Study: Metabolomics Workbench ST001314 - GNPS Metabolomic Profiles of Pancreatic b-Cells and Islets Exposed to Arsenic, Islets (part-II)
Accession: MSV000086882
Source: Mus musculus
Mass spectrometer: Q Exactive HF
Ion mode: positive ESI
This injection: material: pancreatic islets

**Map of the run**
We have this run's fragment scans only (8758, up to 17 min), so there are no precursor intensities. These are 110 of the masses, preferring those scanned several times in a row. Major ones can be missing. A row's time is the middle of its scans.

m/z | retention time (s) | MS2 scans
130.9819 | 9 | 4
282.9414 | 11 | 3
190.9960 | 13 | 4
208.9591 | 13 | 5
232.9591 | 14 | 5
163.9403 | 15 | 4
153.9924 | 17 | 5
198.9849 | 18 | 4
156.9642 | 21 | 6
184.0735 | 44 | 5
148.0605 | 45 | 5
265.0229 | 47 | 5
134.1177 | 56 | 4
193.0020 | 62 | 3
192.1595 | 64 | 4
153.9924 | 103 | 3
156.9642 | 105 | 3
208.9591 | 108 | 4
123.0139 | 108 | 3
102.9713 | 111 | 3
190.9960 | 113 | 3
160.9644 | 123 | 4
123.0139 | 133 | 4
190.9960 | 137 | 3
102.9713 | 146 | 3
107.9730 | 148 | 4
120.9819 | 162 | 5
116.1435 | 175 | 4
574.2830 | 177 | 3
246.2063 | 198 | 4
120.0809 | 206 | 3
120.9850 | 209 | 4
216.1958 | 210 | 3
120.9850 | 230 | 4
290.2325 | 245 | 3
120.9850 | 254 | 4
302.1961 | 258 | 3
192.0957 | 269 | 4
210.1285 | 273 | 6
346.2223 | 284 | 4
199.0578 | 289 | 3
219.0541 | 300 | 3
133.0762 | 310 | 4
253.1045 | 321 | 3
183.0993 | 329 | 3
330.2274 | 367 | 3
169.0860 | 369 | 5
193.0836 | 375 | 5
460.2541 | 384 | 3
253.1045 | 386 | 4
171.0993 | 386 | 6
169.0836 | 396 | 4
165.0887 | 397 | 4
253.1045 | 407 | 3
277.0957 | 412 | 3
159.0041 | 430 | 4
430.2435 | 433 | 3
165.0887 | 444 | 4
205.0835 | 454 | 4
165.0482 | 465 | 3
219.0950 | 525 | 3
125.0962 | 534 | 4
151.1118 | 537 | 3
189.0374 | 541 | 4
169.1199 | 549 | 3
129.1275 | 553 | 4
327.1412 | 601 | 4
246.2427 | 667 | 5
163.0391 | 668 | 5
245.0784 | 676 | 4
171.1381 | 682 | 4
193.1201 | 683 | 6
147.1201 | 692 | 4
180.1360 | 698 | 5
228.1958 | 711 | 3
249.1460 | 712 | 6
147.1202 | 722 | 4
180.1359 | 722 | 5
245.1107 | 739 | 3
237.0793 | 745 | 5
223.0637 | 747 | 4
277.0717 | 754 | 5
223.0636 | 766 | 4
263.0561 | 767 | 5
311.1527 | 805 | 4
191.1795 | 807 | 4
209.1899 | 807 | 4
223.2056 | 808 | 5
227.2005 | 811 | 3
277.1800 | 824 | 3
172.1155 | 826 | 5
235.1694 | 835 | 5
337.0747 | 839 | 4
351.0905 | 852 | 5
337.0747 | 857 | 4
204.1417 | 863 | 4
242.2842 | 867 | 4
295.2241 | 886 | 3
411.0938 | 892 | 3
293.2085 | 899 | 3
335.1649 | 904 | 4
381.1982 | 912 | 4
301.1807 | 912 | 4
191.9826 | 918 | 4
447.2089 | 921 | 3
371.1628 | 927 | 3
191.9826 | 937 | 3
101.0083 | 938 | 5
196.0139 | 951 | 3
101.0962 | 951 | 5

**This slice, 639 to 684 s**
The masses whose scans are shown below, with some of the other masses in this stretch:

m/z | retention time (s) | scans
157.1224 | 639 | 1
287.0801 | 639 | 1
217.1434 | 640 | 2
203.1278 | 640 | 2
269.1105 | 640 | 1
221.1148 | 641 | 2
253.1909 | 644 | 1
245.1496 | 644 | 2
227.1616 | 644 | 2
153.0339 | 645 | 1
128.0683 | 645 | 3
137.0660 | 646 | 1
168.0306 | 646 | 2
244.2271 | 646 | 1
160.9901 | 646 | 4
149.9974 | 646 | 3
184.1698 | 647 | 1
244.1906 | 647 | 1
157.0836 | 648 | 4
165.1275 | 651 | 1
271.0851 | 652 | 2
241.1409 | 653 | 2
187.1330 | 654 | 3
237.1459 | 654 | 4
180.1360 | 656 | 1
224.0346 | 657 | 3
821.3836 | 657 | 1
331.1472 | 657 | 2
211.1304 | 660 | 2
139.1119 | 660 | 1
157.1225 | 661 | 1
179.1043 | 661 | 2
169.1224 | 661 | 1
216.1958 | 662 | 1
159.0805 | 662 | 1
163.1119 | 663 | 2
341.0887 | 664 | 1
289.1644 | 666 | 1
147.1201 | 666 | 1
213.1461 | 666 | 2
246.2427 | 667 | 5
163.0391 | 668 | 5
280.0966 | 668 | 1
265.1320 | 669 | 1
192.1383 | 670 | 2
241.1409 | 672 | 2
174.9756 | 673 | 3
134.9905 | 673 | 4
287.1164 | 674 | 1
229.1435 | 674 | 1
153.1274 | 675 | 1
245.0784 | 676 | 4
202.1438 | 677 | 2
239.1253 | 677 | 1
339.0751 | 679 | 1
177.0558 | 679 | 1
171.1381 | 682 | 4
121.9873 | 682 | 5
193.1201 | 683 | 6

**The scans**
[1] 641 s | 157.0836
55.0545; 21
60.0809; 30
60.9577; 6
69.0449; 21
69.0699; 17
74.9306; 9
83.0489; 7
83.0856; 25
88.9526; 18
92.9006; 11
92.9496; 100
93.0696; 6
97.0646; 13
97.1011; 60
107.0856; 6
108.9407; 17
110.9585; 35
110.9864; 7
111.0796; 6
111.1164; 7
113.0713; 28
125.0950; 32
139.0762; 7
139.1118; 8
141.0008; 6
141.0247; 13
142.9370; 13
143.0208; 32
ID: Ion formula probably C6H14NaO3+. This spectrum alone may not be enough to confirm it.

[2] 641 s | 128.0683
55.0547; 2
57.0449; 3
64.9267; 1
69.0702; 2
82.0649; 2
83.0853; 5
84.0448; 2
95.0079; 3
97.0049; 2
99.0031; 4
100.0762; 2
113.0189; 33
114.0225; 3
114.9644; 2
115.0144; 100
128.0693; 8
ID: Composition C4H11NNaO2+; not identified further. Another ion of the same compound would help confirm this. Much of the strong signal is not assigned to this ion.

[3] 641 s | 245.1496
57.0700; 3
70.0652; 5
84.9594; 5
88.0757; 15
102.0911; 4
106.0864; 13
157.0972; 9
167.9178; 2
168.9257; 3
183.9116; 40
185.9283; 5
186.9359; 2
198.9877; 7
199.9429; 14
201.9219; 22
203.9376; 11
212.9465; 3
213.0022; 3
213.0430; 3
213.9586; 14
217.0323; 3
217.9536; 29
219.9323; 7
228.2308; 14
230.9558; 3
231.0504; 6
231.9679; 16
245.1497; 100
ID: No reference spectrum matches. No formula scored well.

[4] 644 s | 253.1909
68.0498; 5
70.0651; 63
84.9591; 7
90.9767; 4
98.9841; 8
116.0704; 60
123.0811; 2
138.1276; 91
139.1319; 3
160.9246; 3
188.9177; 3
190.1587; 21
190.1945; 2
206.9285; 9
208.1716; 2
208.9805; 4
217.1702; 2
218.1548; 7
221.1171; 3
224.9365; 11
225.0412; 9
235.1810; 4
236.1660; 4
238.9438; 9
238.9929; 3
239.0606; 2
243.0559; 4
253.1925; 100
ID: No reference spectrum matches. Ranked ion formulas (unconfirmed): C14H25N2O2+ 0.92. Top candidate: [M+H]+ of C14H24N2O2.

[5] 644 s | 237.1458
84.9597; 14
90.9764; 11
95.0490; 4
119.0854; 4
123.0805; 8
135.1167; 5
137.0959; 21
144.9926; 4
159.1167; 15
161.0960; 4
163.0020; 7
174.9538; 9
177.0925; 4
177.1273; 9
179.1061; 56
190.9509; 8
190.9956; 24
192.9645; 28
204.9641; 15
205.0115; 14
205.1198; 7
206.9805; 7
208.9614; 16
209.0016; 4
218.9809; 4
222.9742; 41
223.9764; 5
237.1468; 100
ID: Ion formula probably C12H22NaO3+. Another ion of the same compound would help confirm this.

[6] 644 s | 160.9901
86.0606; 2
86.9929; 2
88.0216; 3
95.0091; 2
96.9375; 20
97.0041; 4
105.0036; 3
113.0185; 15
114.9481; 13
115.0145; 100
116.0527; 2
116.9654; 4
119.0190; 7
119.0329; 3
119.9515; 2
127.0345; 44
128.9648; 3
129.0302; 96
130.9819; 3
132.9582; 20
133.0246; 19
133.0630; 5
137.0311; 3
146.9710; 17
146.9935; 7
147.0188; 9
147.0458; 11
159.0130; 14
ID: Reads as magnesium adduct ion (MgC7H5OS+). (p = 0.63)

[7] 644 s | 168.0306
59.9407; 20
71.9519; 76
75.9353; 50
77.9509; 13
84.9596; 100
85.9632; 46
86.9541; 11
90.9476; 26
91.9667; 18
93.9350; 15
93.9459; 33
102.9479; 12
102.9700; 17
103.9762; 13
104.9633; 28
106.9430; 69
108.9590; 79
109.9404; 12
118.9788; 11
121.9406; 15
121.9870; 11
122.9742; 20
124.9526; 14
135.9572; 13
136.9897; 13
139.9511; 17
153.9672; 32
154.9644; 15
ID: Reads as inorganic or metal-containing ion. (p = 0.80)

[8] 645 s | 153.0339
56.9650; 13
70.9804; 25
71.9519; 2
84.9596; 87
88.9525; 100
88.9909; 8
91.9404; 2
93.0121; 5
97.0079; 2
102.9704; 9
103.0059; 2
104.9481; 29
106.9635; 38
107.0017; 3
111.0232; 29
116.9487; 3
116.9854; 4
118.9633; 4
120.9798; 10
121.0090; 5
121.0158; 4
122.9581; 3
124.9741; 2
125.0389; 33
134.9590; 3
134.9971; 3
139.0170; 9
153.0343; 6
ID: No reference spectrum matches. No formula scored well. Neutral losses: CO to 125.0389, C2H2O to 111.0232.

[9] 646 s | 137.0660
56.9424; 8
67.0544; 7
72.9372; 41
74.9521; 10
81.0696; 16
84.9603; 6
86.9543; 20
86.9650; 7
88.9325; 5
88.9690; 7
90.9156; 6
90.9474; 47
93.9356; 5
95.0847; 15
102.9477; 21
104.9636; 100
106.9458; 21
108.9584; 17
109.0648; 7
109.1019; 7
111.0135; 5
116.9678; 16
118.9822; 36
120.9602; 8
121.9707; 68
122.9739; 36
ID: Reads as inorganic or metal-containing ion. (p = 0.80)

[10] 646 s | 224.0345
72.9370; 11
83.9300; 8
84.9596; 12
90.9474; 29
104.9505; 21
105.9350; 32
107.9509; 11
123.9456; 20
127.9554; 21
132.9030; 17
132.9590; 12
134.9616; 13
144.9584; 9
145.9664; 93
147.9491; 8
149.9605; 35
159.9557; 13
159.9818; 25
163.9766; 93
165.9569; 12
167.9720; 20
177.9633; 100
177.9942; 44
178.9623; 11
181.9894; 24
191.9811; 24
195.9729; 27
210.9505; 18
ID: Reads as inorganic or metal-containing ion. (p = 0.80)

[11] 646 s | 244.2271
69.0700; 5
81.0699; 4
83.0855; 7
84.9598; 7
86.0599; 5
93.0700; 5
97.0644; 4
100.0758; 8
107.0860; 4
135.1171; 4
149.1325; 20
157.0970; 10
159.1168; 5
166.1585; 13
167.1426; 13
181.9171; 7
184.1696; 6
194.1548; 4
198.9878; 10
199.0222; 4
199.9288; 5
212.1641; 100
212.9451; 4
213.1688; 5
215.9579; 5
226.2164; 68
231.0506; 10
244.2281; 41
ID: Likely formula C14H29NO2 ([M+H]+, ion C14H30NO2+).

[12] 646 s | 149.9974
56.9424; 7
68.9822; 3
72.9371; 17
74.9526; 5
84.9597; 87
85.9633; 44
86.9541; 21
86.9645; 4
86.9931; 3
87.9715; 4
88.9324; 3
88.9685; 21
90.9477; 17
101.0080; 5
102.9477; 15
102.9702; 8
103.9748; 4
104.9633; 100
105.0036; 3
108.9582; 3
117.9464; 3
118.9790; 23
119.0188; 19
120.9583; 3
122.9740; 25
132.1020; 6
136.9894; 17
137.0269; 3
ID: Reads as inorganic or metal-containing ion. (p = 0.80)

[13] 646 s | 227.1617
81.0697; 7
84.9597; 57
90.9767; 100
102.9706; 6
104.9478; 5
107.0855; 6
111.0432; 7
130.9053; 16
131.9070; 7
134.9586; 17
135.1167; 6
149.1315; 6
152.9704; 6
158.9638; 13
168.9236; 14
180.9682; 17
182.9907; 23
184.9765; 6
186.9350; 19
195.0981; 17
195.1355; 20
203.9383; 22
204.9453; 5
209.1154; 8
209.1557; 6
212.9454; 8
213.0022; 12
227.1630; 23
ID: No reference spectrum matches. No formula scored well. Neutral losses: CH4O to 195.1355.

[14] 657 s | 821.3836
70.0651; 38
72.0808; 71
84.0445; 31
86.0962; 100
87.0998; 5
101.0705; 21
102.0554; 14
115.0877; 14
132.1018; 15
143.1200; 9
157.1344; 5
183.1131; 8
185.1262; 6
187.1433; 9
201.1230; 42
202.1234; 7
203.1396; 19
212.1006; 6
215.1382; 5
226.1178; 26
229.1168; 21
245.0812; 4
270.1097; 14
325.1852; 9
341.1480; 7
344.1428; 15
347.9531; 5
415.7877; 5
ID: Ion formula probably C43H54N6NaO9+. (p = 0.52)

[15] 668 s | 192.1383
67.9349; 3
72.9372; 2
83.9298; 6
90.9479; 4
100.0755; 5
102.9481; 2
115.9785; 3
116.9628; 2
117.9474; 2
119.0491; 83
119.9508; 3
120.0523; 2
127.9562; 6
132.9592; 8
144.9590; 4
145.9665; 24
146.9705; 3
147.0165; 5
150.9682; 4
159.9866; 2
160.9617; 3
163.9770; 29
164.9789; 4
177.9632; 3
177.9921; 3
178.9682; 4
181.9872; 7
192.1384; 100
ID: Composition C12H18NO+; not identified further. (p = 0.99) Class: Benzene and substituted derivatives.

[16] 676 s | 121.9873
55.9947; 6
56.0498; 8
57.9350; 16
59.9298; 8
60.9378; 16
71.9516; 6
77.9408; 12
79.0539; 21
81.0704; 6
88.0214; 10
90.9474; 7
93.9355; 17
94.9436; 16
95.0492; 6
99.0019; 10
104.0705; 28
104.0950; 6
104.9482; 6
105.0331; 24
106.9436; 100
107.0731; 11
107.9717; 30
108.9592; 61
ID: Reads as inorganic or metal-containing ion. (p = 0.80)

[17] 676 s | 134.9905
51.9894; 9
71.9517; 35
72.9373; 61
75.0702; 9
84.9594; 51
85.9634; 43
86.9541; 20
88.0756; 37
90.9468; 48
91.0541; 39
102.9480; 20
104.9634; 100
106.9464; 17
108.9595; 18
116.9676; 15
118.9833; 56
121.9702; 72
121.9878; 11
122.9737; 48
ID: Reads as inorganic or metal-containing ion. (p = 0.80)

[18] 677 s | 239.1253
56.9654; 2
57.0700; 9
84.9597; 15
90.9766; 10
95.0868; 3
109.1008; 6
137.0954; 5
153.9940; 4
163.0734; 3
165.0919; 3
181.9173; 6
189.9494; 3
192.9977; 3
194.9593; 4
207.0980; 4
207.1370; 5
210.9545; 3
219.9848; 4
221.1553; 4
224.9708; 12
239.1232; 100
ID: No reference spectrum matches. No formula scored well. Neutral losses: CH4O to 207.0980.

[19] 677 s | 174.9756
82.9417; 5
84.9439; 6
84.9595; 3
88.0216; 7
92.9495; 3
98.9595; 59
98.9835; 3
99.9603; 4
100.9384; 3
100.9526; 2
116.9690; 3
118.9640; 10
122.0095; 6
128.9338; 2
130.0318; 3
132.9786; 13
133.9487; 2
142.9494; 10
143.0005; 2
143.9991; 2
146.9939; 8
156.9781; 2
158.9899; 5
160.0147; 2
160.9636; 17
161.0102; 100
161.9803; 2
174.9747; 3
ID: Reads as inorganic or metal-containing ion. (p = 0.80)

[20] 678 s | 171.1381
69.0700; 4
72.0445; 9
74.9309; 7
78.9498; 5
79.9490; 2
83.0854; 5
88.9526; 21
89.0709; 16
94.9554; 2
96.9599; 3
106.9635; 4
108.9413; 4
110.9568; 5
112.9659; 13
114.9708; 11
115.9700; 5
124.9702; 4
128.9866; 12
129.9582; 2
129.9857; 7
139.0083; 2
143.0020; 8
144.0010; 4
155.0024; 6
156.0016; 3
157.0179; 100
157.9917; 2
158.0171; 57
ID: Ion formula probably C10H19O2+. This spectrum alone may not be enough to confirm it. Much of the strong signal is not assigned to this ion.

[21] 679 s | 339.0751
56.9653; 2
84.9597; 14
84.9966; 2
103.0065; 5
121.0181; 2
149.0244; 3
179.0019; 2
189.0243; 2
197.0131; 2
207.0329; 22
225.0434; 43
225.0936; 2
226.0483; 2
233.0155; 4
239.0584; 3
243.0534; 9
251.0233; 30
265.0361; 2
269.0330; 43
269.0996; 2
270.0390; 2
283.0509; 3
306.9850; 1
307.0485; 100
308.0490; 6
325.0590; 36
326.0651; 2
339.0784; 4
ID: Reads as metal adduct ion. (p = 0.63)

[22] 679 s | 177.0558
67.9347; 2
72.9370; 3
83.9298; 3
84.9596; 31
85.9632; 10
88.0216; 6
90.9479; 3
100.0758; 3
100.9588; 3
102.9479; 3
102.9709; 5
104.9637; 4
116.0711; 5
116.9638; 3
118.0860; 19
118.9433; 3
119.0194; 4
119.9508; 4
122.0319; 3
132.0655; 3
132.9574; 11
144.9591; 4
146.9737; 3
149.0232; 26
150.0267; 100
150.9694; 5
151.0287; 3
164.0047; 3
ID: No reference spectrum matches. No formula scored well. Neutral losses: C2H4 to 149.0232.

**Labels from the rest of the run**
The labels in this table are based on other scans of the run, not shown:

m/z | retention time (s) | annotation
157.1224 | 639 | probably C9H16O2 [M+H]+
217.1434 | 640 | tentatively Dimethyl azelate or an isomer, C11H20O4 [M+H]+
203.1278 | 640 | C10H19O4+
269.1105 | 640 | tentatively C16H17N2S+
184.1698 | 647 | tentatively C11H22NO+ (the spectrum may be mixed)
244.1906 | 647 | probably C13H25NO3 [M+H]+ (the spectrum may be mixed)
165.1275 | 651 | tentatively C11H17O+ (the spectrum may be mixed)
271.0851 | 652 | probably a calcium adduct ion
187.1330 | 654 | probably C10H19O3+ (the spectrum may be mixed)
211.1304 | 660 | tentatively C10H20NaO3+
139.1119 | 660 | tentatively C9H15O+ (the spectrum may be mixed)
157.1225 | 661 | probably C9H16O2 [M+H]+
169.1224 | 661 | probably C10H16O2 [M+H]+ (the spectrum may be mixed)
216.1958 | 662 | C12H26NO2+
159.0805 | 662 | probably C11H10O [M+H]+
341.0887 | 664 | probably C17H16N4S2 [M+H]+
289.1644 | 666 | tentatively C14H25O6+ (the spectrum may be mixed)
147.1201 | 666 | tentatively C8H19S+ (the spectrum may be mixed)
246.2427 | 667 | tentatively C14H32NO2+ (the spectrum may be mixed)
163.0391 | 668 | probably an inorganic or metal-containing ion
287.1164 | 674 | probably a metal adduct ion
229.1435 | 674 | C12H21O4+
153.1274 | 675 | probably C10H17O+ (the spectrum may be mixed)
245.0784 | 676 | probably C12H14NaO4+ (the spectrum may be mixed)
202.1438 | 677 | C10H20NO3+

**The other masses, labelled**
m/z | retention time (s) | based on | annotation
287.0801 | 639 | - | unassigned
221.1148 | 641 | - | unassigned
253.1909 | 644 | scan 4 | unassigned
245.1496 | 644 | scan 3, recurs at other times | unassigned (perhaps background, or a peak's tail)
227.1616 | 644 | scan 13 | unassigned
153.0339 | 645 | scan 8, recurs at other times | unassigned (perhaps background, or a peak's tail)
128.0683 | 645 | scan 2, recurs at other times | probably C4H11NNaO2+ (the spectrum may be mixed) (perhaps background, or a peak's tail)
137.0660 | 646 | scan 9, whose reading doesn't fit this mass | unassigned
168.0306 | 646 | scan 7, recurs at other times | probably an inorganic or metal-containing ion (perhaps background, or a peak's tail)
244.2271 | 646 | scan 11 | probably C14H29NO2 [M+H]+
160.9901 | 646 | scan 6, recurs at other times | probably a magnesium adduct ion (perhaps background, or a peak's tail)
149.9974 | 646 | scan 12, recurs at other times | probably an inorganic or metal-containing ion (perhaps background, or a peak's tail)
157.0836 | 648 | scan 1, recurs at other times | tentatively C6H14NaO3+ (perhaps background, or a peak's tail)
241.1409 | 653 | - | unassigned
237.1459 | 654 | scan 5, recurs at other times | tentatively C12H22NaO3+ (perhaps background, or a peak's tail)
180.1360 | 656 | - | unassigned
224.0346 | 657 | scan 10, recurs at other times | probably an inorganic or metal-containing ion (perhaps background, or a peak's tail)
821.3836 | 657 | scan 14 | tentatively C43H54N6NaO9+
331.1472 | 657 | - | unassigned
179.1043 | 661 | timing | probably [M+Na]+ of the molecule that gives 157.1225 (C9H16O2)
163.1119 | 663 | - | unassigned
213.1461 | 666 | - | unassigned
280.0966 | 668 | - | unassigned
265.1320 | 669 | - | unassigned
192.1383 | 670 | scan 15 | C12H18NO+
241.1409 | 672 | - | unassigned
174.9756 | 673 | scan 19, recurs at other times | probably an inorganic or metal-containing ion (perhaps background, or a peak's tail)
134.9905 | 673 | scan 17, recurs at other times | probably an inorganic or metal-containing ion (perhaps background, or a peak's tail)
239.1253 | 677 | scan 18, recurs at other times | unassigned (perhaps background, or a peak's tail)
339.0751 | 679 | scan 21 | probably a metal adduct ion
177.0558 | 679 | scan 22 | unassigned
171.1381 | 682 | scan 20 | tentatively C10H19O2+ (the spectrum may be mixed)
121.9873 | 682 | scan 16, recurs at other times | probably an inorganic or metal-containing ion (perhaps background, or a peak's tail)
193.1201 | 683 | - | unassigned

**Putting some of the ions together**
- At 661 s, 2 masses probably come from one molecule, C9H16O2: 157.1225 [M+H]+ and 179.1043 [M+Na]+.